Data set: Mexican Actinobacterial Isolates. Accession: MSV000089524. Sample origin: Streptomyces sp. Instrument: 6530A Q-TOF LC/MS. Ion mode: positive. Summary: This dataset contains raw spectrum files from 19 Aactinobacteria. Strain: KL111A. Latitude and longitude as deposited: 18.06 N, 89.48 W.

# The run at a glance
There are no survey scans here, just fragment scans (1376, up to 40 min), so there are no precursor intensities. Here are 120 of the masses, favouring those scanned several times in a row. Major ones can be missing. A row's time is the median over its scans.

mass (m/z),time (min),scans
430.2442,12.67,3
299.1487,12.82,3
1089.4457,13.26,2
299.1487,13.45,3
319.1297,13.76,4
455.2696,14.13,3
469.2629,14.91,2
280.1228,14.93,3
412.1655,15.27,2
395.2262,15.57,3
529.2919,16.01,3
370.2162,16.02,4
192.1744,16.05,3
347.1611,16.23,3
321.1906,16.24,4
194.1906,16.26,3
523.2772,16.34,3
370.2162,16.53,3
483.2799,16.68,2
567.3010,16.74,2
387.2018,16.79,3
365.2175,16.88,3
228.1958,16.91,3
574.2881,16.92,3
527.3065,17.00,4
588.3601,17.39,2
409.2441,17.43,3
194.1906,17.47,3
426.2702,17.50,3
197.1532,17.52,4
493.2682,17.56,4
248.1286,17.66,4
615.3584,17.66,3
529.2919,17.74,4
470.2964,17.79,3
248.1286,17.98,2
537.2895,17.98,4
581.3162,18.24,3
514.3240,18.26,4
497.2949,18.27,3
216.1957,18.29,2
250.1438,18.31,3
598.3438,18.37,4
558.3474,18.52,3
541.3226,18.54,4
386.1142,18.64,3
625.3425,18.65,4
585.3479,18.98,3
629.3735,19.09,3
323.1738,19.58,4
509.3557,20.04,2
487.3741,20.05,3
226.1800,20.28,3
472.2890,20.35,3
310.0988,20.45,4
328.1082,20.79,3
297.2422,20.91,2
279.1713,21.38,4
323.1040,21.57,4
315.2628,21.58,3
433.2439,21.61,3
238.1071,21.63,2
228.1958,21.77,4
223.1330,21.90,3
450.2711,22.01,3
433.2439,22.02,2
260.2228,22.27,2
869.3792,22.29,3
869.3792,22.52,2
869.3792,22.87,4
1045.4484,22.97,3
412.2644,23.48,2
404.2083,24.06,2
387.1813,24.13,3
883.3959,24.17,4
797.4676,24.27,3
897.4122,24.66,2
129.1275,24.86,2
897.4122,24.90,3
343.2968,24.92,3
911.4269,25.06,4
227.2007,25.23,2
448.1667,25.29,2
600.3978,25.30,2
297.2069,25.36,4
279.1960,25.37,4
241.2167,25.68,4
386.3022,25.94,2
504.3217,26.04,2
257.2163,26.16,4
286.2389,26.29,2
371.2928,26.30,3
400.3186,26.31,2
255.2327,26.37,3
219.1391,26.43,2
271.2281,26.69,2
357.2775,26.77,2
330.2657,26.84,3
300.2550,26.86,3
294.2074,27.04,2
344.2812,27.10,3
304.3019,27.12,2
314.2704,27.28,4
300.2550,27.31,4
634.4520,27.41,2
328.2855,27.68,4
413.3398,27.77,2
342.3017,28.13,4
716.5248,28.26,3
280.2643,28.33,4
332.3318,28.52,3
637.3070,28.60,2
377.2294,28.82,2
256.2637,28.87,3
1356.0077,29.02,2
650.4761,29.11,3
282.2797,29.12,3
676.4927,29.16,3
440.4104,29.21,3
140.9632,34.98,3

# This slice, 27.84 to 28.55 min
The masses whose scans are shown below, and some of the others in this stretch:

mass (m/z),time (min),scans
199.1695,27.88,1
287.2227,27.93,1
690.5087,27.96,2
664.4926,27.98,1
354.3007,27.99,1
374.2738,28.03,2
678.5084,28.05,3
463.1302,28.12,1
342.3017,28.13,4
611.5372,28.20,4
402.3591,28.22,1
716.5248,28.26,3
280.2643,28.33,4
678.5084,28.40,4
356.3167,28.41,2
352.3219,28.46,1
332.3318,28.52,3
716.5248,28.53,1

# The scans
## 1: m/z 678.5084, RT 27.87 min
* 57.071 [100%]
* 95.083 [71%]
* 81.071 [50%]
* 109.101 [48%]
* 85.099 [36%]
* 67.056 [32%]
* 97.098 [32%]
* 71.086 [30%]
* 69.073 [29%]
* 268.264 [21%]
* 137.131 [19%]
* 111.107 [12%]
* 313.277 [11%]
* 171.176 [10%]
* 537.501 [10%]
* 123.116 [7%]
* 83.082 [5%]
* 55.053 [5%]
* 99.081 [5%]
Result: Ion C36H73NO8P+, likely [M+H]+ of C36H72NO8P; structure open. Confidence 0.94. Class: Glycerophospholipids.
Annotated peaks:
  268.264 C17H34NO+
  171.176 C11H23O+
  137.131 C10H17+
  123.116 C9H15+
  109.101 C8H13+
  99.081 C6H11O+
  95.083 C7H11+
  81.071 C6H9+
  71.086 C5H11+
  57.071 C4H9+
  55.053 C4H7+

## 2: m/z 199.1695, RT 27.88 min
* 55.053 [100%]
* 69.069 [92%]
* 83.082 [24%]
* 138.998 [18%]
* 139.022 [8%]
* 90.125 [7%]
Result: Composition C12H23O2+; not identified further. Confidence 1.00.
Annotated peaks:
  69.069 C5H9+
  55.053 C4H7+

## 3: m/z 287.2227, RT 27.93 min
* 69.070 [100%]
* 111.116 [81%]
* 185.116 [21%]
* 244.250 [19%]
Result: 2,2,4-Trimethyl-1,3-pentadienol diisobutyrate, CC(C)C(=O)OCC(C)(C)C(OC(=O)C(C)C)C(C)C; C16H30O4, [M+H]+. No standard was run. Confidence 0.96. Class: Carboxylic acids and derivatives.
Chance of each structure for C16H30O4 [M+H]+:
  2,2,4-Trimethyl-1,3-pentadienol diisobutyrate, CC(C)C(=O)OCC(C)(C)C(OC(=O)C(C)C)C(C)C, p=0.96
  something else, p=0.04
Annotated peaks:
  185.116 C10H17O3+
  111.116 C8H15+
  69.070 C5H9+

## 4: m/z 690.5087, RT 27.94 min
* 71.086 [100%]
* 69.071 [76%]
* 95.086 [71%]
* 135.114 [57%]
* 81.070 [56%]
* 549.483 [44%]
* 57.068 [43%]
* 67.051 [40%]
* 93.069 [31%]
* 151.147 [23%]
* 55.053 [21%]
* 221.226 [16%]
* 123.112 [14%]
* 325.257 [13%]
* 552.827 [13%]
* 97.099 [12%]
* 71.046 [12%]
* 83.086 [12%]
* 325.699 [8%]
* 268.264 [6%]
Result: [M+H]+ of PE 32:1, C37H72NO8P (rule-based lipid annotation). Sum composition; the individual chains are not resolved.
Annotated peaks:
  549.483 C35H65O4+
  268.264 C17H34NO+
  221.226 C16H29+
  151.147 C11H19+
  97.099 C7H13+
  95.086 C7H11+
  93.069 C7H9+
  83.086 C6H11+
  81.070 C6H9+
  71.086 C5H11+
  69.071 C5H9+
  57.068 C4H9+
  55.053 C4H7+

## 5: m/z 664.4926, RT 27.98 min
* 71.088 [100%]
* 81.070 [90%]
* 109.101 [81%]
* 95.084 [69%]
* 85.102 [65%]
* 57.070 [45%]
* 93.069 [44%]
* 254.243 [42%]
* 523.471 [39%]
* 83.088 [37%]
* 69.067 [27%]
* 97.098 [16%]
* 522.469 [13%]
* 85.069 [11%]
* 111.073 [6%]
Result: Level 3: PE 30:0 | C35H70NO8P | [M+H]+.
Annotated peaks:
  523.471 C33H63O4+
  522.469 C29H65NO4P+
  109.101 C8H13+
  95.084 C7H11+
  93.069 C7H9+
  85.102 C6H13+
  81.070 C6H9+
  57.070 C4H9+

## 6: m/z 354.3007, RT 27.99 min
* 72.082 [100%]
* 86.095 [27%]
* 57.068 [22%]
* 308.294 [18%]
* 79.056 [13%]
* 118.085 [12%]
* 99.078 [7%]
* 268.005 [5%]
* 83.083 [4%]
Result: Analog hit: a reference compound | CCCCCCCCCCCCCCCC(=O)NC(CCC)C(=O)O | [M+H]+ | delta -2.0157 | -H2. Ion C21H40NO3+, neutral C21H39NO3. Treat the relationship as a lead only.
Annotated peaks:
  308.294 C20H38NO+ (CH2O2 lost)
  118.085 C5H12NO2+
  86.095 C5H12N+
  79.056 C6H7+
  72.082 C4H10N+

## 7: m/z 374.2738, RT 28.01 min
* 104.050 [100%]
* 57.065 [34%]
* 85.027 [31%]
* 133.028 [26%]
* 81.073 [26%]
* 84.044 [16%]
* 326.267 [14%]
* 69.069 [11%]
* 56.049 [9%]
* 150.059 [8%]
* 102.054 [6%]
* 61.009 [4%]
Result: Ion C20H40NO3S+, likely [M+H]+ of C20H39NO3S; structure open. Confidence 0.94.
Annotated peaks:
  326.267 C19H36NO3+ (CH4S lost)
  150.059 C5H12NO2S+
  104.050 C7H6N+
  102.054 C4H8NO2+
  85.027 C4H5O2+
  84.044 C4H6NO+
  69.069 C5H9+
  56.049 C3H6N+

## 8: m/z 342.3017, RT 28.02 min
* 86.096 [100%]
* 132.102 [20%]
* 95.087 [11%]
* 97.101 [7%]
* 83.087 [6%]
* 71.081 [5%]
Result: Neutral formula C20H39NO3 ([M+H]+); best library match Leu-C14:0, SMILES CCCCCCCCCCCCCC(=O)NC(CC(C)C)C(=O)O. The spectrum does not place double bonds or branches.
Annotated peaks:
  132.102 C6H14NO2+
  86.096 C5H12N+

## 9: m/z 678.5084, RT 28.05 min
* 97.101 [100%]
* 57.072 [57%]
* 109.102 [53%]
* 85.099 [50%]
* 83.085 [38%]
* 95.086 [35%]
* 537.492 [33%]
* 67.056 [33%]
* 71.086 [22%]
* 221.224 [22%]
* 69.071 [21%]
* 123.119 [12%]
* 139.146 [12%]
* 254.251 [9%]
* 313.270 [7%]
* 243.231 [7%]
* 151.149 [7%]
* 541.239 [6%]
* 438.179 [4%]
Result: PE 31:0, C36H72NO8P, [M+H]+; phosphatidylethanolamine by its class-specific fragments. Only the total of carbons and double bonds is known.
Annotated peaks:
  537.492 C34H65O4+
  313.270 C19H37O3+
  243.231 C15H31O2+
  221.224 C16H29+
  151.149 C11H19+
  109.102 C8H13+
  97.101 C7H13+
  95.086 C7H11+
  85.099 C6H13+
  83.085 C6H11+
  71.086 C5H11+
  69.071 C5H9+

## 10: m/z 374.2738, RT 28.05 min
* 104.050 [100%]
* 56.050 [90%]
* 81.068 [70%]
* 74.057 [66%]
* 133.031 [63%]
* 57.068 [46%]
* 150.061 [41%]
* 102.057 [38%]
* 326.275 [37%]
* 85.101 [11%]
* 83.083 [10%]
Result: Ion C20H40NO3S+, likely [M+H]+ of C20H39NO3S; structure open. Confidence 0.93. Class: Carboxylic acids and derivatives.
Annotated peaks:
  133.031 C5H9O2S+
  104.050 C7H6N+
  85.101 C6H13+
  81.068 C6H9+
  57.068 C4H9+
  56.050 C3H6N+

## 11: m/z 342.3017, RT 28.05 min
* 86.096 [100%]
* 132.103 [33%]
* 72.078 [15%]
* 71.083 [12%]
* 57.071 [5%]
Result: Putatively Leu-C14:0 (C20H39NO3, [M+H]+): CCCCCCCCCCCCCC(=O)NC(CC(C)C)C(=O)O Branching and double-bond position are not determined by this spectrum.
Annotated peaks:
  132.103 C6H14NO2+
  86.096 C5H12N+
  57.071 C4H9+

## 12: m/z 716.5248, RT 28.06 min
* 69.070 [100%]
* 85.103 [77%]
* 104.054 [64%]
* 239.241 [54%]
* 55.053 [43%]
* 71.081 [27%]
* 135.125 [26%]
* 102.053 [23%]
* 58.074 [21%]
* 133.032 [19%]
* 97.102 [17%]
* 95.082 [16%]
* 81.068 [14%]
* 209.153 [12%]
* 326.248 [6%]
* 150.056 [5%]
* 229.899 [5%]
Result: Best ion formula, uncertain: C39H75NO8P+. This scan alone may not settle the call. Some main peaks are unassigned, so the spectrum may be mixed.

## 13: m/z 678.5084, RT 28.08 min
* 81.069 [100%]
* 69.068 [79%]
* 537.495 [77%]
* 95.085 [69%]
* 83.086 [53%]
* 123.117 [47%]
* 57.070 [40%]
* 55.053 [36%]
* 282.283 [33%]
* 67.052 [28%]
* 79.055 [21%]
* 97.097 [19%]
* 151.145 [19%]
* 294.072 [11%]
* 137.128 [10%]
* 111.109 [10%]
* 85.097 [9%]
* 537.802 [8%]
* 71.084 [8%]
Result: Ion C36H73NO8P+, likely [M+H]+ of C36H72NO8P; structure open. Confidence 1.00.
Annotated peaks:
  123.117 C9H15+
  95.085 C7H11+
  83.086 C6H11+
  81.069 C6H9+
  79.055 C6H7+
  71.084 C5H11+
  69.068 C5H9+
  57.070 C4H9+
  55.053 C4H7+

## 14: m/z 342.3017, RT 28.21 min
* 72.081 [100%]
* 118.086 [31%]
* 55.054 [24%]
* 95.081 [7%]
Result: Ion C20H40NO3+, likely [M+H]+ of C20H39NO3; structure open. Confidence 0.98. Class: Carboxylic acids and derivatives.
Chance of each structure for C20H39NO3 [M+H]+:
  Val-C15:0, CCCCCCCCCCCCCCC(=O)NC(C(=O)O)C(C)C (in silico), p=0.12
  something else, p=0.88
Annotated peaks:
  118.086 C5H12NO2+
  72.081 C4H10N+
  55.054 C4H7+

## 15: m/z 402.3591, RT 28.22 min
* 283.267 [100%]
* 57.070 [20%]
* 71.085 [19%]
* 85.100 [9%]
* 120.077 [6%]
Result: Composition C23H48NO4+; not identified further. Some main peaks are unassigned, so the spectrum may be mixed.

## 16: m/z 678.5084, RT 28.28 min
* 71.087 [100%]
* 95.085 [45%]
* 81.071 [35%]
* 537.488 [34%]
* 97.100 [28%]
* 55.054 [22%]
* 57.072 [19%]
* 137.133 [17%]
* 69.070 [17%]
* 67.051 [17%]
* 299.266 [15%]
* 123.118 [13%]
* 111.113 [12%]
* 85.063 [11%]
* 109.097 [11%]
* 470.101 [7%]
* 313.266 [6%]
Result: PE 31:0, C36H72NO8P, [M+H]+; phosphatidylethanolamine by its class-specific fragments.
Annotated peaks:
  537.488 C34H65O4+
  137.133 C10H17+
  123.118 C9H15+
  97.100 C7H13+
  95.085 C7H11+
  85.063 C5H9O+
  81.071 C6H9+
  69.070 C5H9+
  55.054 C4H7+

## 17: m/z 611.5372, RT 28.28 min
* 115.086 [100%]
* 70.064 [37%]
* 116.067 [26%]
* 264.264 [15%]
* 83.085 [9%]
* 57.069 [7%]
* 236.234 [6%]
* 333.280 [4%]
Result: Ion C36H71N2O5+, likely [M+H]+ of C36H70N2O5; structure open. Confidence 0.95. Class: Carboxylic acids and derivatives.
Chance of each structure for C36H70N2O5 [M+H]+:
  CCCCCCCCCCCCCCCC(=O)OC(CCCCCCC)CCCCCCC(=O)NC(CCCN)C(=O)O, p=0.09
  CCCCCCCCCCCCCCCC(=O)OC(CCCCCCCCCCCC)CC(=O)NC(CCCN)C(=O)O (in silico), p=0.06
  something else, p=0.85
Annotated peaks:
  333.280 C22H37O2+
  236.234 C16H30N+
  115.086 C5H11N2O+
  83.085 C6H11+
  70.064 C4H8N+
  57.069 C4H9+

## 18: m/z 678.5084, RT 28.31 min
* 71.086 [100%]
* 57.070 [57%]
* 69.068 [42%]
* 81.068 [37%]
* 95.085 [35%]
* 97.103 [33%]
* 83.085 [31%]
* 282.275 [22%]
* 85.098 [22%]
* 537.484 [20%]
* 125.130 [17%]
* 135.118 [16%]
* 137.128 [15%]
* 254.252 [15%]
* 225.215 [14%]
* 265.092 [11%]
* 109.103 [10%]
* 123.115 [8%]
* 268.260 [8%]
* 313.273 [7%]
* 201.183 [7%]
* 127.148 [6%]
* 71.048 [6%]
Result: Ion C36H73NO8P+, likely [M+H]+ of C36H72NO8P; structure open. Confidence 0.96.
Annotated peaks:
  537.484 C34H65O4+
  313.273 C19H37O3+
  282.275 C18H36NO+
  268.260 C17H34NO+
  201.183 C12H25O2+
  135.118 C10H15+
  127.148 C9H19+
  125.130 C9H17+
  123.115 C9H15+
  109.103 C8H13+
  97.103 C7H13+
  95.085 C7H11+
  83.085 C6H11+
  81.068 C6H9+
  71.086 C5H11+
  71.048 C4H7O+
  69.068 C5H9+
  57.070 C4H9+

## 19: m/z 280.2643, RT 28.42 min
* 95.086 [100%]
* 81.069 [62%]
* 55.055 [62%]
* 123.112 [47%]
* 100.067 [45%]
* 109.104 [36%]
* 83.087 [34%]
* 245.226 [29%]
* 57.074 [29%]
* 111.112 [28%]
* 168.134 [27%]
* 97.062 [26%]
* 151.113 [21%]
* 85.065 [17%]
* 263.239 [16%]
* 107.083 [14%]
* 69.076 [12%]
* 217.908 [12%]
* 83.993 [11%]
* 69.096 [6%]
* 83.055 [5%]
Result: Composition C18H34NO+; not identified further. Confidence 0.94.
Annotated peaks:
  263.239 C18H31O+ (NH3 lost)
  245.226 C18H29+ (H2O + NH3 lost)
  95.086 C7H11+
  85.065 C5H9O+
  83.087 C6H11+
  81.069 C6H9+
  55.055 C4H7+

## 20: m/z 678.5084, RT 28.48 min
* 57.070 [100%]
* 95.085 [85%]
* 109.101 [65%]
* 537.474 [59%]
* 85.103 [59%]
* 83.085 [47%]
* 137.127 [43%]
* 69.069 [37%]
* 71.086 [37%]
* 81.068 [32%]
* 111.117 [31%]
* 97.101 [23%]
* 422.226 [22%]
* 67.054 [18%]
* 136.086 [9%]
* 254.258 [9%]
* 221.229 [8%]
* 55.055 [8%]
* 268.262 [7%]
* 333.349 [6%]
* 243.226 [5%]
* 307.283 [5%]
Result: Ion C36H73NO8P+, likely [M+H]+ of C36H72NO8P; structure open. Confidence 0.95. Class: Glycerophospholipids.
Annotated peaks:
  422.226 C19H37NO7P+
  333.349 C24H45+
  268.262 C17H34NO+
  111.117 C8H15+
  109.101 C8H13+
  97.101 C7H13+
  95.085 C7H11+
  85.103 C6H13+
  83.085 C6H11+
  71.086 C5H11+
  69.069 C5H9+
  67.054 C5H7+
  57.070 C4H9+
  55.055 C4H7+

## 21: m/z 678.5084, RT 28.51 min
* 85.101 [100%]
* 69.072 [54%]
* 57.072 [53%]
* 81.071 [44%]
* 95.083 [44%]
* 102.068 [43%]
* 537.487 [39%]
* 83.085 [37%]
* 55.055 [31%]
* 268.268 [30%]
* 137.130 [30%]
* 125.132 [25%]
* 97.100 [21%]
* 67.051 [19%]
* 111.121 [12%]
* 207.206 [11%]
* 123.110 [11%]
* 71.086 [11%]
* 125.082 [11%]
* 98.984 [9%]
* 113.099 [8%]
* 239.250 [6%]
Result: PE 31:0, C36H72NO8P, [M+H]+; phosphatidylethanolamine by its class-specific fragments.
Annotated peaks:
  537.487 C34H65O4+
  125.132 C9H17+
  98.984 H4O4P+
  97.100 C7H13+
  95.083 C7H11+
  85.101 C6H13+
  83.085 C6H11+
  81.071 C6H9+
  71.086 C5H11+
  69.072 C5H9+
  55.055 C4H7+

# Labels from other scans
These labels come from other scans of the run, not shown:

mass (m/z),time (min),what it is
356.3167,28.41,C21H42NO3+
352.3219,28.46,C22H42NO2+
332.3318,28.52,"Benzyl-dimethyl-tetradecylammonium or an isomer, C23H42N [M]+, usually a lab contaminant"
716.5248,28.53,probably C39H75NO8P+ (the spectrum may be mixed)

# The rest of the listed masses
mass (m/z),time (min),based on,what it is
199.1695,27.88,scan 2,C12H23O2+
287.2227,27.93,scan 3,"2,2,4-Trimethyl-1,3-pentadienol diisobutyrate, C16H30O4 [M+H]+, usually a lab contaminant"
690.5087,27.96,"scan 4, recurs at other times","PE 32:1, C37H72NO8P [M+H]+ (perhaps background, or a peak's tail)"
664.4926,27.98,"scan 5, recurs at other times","PE 30:0, C35H70NO8P [M+H]+ (perhaps background, or a peak's tail)"
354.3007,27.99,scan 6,probably C21H39NO3 [M+H]+
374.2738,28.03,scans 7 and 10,probably C20H39NO3S [M+H]+
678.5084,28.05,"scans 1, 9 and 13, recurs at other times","PE 31:0, C36H72NO8P [M+H]+ (perhaps background, or a peak's tail)"
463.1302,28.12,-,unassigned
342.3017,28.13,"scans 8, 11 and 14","putatively Leu-C14:0 or an isomer, C20H39NO3 [M+H]+"
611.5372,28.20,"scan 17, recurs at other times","probably C36H70N2O5 [M+H]+ (perhaps background, or a peak's tail)"
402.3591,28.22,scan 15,probably C23H48NO4+ (the spectrum may be mixed)
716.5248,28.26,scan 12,tentatively C39H75NO8P+ (the spectrum may be mixed)
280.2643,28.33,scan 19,C18H34NO+
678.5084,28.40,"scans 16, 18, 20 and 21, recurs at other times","PE 31:0, C36H72NO8P [M+H]+ (perhaps background, or a peak's tail)"